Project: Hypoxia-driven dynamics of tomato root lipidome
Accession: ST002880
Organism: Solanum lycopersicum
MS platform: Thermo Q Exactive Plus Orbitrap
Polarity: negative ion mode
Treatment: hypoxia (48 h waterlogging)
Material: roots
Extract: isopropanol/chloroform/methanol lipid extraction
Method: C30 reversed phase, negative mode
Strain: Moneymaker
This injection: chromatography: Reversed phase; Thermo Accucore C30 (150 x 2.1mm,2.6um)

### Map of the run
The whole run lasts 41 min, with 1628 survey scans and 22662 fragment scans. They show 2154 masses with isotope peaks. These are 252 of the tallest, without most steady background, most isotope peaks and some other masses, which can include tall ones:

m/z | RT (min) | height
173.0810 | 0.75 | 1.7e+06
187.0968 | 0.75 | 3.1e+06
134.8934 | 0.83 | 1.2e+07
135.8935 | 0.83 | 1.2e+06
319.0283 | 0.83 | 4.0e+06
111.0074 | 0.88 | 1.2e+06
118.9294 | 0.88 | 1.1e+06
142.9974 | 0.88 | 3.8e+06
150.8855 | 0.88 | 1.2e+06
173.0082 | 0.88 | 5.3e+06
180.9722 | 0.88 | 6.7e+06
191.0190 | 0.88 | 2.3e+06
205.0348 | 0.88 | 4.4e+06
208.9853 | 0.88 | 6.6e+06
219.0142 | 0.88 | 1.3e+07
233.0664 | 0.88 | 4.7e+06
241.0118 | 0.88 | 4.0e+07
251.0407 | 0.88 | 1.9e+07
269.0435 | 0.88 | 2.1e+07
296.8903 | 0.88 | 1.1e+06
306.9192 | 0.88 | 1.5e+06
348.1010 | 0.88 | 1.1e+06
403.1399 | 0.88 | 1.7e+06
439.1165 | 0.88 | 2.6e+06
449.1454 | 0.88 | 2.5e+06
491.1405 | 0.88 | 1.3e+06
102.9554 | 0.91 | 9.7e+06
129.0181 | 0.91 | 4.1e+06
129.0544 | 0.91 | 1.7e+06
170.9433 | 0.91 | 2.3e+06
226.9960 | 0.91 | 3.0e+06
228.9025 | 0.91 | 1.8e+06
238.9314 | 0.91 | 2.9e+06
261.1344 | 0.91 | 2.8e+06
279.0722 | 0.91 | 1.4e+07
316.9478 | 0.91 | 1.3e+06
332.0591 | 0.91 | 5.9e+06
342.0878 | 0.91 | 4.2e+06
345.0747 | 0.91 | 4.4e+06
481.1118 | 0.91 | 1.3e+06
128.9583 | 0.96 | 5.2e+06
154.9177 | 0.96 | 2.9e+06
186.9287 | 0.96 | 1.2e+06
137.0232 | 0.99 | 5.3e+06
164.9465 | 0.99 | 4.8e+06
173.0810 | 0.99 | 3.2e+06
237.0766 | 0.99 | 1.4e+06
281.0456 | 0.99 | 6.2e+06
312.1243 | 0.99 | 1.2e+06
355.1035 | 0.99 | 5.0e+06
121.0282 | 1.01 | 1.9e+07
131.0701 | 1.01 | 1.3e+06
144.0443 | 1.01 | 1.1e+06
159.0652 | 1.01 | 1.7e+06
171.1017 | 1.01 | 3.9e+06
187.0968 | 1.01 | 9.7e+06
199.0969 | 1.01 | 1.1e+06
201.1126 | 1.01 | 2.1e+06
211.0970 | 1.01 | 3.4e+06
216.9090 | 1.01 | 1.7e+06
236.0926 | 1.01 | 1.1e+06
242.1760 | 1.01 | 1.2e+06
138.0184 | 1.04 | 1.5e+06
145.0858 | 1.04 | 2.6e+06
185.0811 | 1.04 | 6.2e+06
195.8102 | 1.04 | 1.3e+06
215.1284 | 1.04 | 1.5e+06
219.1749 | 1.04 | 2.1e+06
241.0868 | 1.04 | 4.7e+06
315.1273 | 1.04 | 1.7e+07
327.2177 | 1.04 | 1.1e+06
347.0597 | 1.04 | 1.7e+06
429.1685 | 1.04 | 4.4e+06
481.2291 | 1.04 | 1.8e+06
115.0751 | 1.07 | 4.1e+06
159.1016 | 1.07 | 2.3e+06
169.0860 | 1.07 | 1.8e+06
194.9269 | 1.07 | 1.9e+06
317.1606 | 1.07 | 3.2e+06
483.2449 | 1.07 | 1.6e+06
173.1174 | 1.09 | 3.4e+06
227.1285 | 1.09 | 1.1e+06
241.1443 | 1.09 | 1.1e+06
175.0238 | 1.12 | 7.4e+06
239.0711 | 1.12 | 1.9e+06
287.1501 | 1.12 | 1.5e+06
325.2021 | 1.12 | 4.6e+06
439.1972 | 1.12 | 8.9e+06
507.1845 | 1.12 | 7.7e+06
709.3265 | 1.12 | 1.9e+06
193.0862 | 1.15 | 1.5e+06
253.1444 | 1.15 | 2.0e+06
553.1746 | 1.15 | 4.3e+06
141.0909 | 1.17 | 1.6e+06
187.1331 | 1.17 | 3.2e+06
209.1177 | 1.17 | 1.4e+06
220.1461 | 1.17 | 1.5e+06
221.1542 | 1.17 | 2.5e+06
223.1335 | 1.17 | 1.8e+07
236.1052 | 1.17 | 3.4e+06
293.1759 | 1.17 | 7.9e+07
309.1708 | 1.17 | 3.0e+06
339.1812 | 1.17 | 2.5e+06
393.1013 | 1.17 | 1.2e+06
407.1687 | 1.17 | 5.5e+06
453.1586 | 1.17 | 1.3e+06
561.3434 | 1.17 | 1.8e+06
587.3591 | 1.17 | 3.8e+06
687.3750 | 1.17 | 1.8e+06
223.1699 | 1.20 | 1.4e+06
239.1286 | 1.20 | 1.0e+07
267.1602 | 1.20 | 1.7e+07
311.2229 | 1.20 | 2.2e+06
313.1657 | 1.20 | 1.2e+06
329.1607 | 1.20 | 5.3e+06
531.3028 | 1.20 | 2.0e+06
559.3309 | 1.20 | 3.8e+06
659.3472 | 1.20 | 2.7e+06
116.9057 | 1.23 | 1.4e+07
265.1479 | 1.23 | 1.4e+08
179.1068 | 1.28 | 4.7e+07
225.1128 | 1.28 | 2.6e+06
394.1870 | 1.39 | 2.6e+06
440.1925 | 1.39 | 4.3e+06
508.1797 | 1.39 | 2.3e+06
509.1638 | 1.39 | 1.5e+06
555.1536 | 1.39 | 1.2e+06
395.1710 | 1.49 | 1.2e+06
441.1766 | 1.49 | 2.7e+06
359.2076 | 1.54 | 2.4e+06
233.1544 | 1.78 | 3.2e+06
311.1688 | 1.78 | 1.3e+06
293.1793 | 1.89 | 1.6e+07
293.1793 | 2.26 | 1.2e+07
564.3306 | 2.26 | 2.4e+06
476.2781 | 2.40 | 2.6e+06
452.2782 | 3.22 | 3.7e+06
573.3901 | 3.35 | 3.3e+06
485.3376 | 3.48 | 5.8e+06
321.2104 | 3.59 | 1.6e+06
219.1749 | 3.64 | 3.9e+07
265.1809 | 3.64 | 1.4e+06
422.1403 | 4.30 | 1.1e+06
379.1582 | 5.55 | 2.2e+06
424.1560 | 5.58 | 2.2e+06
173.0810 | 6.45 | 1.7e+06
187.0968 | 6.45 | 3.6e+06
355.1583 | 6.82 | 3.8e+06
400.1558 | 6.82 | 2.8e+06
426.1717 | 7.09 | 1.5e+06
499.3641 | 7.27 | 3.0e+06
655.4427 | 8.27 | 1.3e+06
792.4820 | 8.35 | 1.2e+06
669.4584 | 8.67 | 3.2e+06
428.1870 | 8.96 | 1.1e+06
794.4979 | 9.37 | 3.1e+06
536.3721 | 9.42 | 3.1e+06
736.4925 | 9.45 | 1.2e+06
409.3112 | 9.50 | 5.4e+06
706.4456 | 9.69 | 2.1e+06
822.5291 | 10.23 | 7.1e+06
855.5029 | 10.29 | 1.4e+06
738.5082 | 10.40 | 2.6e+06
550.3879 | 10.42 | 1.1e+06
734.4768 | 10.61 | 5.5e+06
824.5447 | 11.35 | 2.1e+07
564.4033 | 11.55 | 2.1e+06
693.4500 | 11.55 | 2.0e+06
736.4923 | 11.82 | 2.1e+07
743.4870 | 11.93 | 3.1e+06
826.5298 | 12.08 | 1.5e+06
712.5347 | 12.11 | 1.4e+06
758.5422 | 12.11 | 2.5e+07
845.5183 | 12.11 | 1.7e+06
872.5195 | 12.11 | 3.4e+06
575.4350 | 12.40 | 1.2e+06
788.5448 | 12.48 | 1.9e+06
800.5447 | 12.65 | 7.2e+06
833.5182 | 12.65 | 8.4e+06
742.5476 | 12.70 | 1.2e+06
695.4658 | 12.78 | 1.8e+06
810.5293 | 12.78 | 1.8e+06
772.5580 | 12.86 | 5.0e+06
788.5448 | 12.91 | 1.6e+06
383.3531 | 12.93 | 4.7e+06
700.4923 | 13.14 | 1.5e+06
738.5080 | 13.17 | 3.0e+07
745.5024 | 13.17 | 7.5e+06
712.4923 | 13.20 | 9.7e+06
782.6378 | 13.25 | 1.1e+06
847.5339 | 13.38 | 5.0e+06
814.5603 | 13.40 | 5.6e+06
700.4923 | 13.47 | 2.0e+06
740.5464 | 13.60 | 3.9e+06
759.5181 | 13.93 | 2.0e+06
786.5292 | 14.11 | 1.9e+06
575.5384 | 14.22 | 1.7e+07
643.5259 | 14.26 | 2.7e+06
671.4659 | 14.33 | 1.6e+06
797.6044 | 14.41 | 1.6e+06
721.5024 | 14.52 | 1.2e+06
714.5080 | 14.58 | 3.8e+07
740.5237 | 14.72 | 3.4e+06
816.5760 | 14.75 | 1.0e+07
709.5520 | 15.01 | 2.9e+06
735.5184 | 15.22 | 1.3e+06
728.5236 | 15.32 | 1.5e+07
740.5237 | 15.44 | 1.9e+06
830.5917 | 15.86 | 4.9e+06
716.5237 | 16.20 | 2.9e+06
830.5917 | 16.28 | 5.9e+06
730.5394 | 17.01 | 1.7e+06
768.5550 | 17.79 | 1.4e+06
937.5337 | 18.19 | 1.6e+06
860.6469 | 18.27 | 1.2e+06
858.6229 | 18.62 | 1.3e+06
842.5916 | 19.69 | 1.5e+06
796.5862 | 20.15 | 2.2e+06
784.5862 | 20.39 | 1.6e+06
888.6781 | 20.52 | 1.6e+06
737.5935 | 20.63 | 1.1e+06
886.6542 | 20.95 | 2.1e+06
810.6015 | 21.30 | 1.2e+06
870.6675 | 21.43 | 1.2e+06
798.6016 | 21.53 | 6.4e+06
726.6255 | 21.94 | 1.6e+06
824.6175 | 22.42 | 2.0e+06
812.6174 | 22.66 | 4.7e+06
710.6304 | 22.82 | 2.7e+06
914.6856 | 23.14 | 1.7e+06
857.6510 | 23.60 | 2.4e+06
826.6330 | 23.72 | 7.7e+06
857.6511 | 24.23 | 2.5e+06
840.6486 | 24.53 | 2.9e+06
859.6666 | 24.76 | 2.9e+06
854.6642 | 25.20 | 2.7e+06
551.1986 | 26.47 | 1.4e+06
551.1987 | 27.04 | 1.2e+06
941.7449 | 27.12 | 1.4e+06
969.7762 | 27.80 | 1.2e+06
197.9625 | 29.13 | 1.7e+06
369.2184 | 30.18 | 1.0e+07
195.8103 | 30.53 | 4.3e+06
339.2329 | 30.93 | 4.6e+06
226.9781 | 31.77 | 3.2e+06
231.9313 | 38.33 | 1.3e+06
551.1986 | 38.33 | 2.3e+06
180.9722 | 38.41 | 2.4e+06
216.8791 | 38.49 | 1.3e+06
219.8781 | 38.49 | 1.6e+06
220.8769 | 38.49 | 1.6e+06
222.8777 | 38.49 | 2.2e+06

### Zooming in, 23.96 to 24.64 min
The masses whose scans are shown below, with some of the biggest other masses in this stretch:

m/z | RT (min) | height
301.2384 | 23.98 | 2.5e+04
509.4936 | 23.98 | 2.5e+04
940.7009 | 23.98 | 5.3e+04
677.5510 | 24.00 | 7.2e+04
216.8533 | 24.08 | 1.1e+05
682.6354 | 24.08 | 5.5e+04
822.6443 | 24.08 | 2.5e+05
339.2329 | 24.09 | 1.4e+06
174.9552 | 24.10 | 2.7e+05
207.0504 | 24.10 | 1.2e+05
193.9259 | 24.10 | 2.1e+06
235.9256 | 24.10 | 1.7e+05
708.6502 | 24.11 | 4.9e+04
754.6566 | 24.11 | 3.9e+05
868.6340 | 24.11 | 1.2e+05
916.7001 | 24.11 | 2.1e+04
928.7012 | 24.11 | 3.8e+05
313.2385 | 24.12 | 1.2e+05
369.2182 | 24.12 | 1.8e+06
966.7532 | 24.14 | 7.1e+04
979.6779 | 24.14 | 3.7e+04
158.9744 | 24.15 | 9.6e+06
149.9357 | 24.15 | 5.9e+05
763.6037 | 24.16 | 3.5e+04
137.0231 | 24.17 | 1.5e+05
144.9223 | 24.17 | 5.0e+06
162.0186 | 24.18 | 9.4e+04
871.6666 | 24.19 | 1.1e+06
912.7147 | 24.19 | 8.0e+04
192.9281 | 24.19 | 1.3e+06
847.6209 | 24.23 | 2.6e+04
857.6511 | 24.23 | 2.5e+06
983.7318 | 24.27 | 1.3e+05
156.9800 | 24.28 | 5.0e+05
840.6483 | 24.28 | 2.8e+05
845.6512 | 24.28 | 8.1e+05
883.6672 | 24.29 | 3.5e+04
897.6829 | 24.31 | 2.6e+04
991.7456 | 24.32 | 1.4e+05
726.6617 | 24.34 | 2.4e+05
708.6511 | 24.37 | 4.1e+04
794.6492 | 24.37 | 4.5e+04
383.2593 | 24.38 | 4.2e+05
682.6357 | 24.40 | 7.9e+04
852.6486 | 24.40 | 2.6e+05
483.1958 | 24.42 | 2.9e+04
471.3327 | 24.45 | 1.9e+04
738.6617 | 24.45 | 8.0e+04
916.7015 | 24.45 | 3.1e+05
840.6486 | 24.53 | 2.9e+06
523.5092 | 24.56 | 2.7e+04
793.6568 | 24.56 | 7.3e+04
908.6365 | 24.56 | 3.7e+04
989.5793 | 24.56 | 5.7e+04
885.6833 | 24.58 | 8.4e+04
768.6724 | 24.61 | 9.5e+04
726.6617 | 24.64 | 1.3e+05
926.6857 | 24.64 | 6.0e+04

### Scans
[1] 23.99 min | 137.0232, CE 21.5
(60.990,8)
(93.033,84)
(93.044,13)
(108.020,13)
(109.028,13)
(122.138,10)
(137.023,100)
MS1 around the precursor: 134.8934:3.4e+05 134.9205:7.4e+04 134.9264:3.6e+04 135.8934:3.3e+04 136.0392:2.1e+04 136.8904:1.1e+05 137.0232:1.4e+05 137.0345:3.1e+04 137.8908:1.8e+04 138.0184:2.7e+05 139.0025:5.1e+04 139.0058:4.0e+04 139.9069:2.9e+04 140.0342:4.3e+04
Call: Reads as inorganic or metal-containing ion. This scan alone may not settle the call.

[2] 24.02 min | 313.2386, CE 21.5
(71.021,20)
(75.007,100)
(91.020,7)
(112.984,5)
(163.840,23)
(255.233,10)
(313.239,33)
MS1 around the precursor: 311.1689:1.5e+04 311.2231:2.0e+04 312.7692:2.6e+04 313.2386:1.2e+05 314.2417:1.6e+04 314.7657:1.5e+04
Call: Likely formula C18H34O4 ([M-H]-, ion C18H33O4-). Much of the strong signal is not assigned to this ion.

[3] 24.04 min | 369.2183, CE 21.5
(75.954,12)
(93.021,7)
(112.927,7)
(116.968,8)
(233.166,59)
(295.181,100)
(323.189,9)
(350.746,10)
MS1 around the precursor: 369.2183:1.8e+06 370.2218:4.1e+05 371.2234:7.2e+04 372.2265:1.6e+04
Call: Ion formula probably C22H29N2O3-.
Fragment ions:
m/z 295.181 C19H23N2O- (C3H6O2 lost)
m/z 233.166 C14H21N2O- (C8H8O2 lost)

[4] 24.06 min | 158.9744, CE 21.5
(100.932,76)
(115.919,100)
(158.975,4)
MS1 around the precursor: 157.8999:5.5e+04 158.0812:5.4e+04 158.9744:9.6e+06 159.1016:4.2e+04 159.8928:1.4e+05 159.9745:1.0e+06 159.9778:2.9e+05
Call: Reads as inorganic or metal-containing ion.

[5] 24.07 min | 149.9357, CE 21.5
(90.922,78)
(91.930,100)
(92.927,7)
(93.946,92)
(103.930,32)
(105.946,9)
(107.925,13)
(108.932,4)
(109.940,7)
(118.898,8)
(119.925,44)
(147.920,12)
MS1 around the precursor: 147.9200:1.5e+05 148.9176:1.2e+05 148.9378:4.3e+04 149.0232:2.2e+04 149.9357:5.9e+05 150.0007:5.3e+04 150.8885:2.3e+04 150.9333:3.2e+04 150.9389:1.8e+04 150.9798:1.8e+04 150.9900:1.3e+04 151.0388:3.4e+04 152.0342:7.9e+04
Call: Reads as inorganic or metal-containing ion.

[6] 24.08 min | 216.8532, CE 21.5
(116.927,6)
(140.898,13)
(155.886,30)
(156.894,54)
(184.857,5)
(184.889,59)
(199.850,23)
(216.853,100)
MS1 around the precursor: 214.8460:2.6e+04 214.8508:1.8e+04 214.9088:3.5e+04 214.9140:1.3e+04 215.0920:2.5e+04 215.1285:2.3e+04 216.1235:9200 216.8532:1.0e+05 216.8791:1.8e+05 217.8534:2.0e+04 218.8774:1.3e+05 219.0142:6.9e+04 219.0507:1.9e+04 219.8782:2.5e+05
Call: Reads as inorganic or metal-containing ion. The spectrum may be mixed.

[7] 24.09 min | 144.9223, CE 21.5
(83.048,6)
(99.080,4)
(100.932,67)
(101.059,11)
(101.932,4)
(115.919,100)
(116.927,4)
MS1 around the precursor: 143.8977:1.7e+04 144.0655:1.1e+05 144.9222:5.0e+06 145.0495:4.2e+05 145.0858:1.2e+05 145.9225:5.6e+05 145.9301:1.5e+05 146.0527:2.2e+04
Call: Reads as inorganic or metal-containing ion.

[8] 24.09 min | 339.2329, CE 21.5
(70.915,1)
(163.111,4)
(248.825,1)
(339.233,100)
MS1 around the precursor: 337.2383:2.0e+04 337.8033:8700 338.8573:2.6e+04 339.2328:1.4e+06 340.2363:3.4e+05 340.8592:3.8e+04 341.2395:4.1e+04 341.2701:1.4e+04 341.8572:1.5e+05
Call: Ion formula C23H31O2-; adduct and structure open.

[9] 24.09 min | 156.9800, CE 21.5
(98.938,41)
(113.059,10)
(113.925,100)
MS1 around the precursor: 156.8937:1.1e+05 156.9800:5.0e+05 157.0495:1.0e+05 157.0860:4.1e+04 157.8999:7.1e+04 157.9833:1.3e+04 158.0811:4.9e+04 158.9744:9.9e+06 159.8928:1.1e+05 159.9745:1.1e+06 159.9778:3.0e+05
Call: Reads as inorganic or metal-containing ion.

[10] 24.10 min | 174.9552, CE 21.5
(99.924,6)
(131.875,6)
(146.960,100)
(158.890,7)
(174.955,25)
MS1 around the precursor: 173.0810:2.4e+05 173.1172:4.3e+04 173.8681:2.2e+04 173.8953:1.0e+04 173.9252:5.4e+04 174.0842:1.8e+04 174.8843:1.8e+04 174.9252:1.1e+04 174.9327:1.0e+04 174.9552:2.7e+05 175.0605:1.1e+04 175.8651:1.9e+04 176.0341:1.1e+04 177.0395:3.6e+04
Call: Reads as inorganic or metal-containing ion. This scan alone may not settle the call.

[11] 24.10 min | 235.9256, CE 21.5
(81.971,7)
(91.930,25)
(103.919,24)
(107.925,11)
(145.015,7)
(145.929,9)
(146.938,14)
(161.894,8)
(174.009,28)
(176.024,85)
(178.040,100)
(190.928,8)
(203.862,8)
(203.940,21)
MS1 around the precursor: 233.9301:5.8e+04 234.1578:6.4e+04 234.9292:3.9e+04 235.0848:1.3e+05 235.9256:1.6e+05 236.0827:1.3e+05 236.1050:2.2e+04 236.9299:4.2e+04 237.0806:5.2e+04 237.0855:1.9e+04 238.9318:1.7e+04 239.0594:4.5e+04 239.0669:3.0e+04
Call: Reads as inorganic or metal-containing ion. The spectrum may be mixed.

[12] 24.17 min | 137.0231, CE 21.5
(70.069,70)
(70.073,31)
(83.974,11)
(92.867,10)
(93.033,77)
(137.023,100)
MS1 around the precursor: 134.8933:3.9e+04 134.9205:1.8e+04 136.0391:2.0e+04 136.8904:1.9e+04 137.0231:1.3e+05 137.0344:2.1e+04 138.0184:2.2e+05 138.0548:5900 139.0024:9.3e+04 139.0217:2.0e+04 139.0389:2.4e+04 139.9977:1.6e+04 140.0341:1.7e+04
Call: Reads as inorganic or metal-containing ion. This scan alone may not settle the call.

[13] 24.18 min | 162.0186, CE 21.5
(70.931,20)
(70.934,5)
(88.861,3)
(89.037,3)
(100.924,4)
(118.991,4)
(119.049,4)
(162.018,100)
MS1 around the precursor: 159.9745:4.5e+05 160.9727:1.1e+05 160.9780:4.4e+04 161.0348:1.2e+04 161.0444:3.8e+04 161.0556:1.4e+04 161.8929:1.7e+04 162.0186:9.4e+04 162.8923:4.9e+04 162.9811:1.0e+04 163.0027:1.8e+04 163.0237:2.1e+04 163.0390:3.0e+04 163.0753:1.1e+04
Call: Reads as inorganic or metal-containing ion.

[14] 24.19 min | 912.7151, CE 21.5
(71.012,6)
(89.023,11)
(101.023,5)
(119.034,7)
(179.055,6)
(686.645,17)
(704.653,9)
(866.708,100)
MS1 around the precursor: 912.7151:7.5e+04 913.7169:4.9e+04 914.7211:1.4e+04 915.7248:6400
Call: Ion formula C52H98NO11-; adduct and structure open. Likely class: Sphingolipids.
Fragment ions:
m/z 866.708 C51H96NO9- (CH2O2 lost)
m/z 686.645 C45H84NO3-
m/z 179.055 C6H11O6-

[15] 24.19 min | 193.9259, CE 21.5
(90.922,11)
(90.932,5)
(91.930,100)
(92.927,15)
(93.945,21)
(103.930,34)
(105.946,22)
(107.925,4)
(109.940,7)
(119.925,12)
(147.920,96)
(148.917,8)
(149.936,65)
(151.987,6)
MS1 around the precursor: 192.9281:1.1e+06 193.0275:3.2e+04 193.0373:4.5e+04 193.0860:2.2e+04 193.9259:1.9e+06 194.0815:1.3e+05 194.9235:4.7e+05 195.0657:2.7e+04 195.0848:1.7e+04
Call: Reads as inorganic or metal-containing ion.

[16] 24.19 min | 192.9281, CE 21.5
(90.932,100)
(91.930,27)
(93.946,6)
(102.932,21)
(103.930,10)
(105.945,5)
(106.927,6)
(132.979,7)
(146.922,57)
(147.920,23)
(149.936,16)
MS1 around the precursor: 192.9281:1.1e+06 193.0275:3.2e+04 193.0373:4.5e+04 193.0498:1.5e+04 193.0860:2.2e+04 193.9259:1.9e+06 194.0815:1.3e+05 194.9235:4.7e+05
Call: Reads as inorganic or metal-containing ion.

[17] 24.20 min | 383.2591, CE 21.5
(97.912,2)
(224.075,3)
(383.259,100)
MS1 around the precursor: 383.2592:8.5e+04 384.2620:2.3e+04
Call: Ion formula C25H35O3-; adduct and structure open. This scan alone may not settle the call.

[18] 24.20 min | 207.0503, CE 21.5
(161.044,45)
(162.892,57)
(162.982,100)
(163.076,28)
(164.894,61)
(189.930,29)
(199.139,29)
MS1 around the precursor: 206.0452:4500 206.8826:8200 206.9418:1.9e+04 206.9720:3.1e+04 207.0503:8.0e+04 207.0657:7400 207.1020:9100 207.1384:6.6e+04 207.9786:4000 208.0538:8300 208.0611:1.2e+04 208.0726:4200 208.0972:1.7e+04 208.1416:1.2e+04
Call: Reads as inorganic or metal-containing ion. The spectrum may be mixed.

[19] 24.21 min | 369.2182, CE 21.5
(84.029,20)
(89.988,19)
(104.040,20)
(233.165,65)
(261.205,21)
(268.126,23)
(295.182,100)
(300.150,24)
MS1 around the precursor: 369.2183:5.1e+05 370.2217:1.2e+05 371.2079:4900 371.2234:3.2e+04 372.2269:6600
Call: Ion formula probably C22H29N2O3-. This scan alone may not settle the call.
Fragment ions:
m/z 295.182 C19H23N2O- (C3H6O2 lost)
m/z 268.126 C21H16-•
m/z 233.165 C14H21N2O- (C8H8O2 lost)

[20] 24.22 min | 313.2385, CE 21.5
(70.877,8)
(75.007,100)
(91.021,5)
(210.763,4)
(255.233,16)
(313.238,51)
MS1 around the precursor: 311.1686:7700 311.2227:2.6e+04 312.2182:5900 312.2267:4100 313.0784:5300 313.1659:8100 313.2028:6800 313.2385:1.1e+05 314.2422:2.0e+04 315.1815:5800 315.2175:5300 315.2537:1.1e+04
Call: Likely formula C18H34O4 ([M-H]-, ion C18H33O4-). Much of the strong signal is not assigned to this ion.

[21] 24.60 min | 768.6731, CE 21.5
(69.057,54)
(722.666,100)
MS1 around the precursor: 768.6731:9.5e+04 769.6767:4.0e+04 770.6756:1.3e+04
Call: Ion formula C46H90NO7-; adduct and structure open.
Fragment ions:
m/z 722.666 C45H88NO5- (CH2O2 lost)

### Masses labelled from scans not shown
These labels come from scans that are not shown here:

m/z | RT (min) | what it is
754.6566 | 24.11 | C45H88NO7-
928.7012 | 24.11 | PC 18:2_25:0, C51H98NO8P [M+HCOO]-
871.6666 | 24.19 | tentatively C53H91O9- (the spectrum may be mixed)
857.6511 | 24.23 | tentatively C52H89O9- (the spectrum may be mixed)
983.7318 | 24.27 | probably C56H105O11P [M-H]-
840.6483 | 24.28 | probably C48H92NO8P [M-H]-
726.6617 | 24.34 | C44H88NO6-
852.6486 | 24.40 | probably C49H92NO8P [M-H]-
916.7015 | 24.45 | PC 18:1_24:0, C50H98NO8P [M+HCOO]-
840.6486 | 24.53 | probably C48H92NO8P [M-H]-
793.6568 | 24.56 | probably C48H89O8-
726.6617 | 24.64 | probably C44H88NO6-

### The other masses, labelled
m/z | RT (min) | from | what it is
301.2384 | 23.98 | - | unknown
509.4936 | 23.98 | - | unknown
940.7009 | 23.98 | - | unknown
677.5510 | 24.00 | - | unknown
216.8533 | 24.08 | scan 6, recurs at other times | probably an inorganic or metal-containing ion (perhaps background, or a peak's tail)
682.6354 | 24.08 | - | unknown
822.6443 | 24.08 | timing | probably [M+HCOO+HCOONa]- of the molecule that gives 754.6566 (C44H87NO5)
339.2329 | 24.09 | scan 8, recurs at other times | probably C23H31O2- (perhaps background, or a peak's tail)
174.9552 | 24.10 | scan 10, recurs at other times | probably an inorganic or metal-containing ion (perhaps background, or a peak's tail)
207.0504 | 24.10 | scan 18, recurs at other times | probably an inorganic or metal-containing ion (perhaps background, or a peak's tail)
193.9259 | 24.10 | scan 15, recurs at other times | probably an inorganic or metal-containing ion (perhaps background, or a peak's tail)
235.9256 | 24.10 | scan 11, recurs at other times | probably an inorganic or metal-containing ion (perhaps background, or a peak's tail)
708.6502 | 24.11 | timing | probably [M-H]- of the molecule that gives 754.6566 (C44H87NO5)
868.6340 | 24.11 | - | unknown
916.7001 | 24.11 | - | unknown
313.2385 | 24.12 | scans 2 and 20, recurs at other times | probably C18H34O4 [M-H]- (the spectrum may be mixed) (perhaps background, or a peak's tail)
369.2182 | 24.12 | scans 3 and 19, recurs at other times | tentatively C22H29N2O3- (perhaps background, or a peak's tail)
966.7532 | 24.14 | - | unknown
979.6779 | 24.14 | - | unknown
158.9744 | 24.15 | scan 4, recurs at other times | probably an inorganic or metal-containing ion (perhaps background, or a peak's tail)
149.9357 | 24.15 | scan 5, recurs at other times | probably an inorganic or metal-containing ion (perhaps background, or a peak's tail)
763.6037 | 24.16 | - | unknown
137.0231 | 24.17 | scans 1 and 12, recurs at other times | probably an inorganic or metal-containing ion (perhaps background, or a peak's tail)
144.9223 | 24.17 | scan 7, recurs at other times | probably an inorganic or metal-containing ion (perhaps background, or a peak's tail)
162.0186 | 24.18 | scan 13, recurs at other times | probably an inorganic or metal-containing ion (perhaps background, or a peak's tail)
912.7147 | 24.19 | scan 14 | C52H98NO11-
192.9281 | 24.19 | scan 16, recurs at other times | probably an inorganic or metal-containing ion (perhaps background, or a peak's tail)
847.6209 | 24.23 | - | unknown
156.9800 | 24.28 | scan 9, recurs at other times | probably an inorganic or metal-containing ion (perhaps background, or a peak's tail)
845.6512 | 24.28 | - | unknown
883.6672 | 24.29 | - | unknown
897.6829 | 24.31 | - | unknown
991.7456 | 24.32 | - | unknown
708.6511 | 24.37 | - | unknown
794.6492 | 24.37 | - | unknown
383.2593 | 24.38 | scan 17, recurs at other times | probably C25H35O3- (perhaps background, or a peak's tail)
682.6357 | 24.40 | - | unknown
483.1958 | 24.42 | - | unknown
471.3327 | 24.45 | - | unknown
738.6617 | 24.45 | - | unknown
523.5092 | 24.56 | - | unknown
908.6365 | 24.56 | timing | probably [M-H+HCOONa]- of the molecule that gives 840.6486 (C48H92NO8P)
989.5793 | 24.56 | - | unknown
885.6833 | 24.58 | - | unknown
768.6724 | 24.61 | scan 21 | C46H90NO7-
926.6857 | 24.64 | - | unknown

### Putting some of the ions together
- At 24.11 min, 3 masses probably come from one molecule, C44H87NO5: 754.6566 [M+HCOO]-, 708.6502 [M-H]- and 822.6443 [M+HCOO+HCOONa]-.
- At 24.53 min, 2 masses probably come from one molecule, C48H92NO8P: 840.6486 [M-H]- and 908.6365 [M-H+HCOONa]-.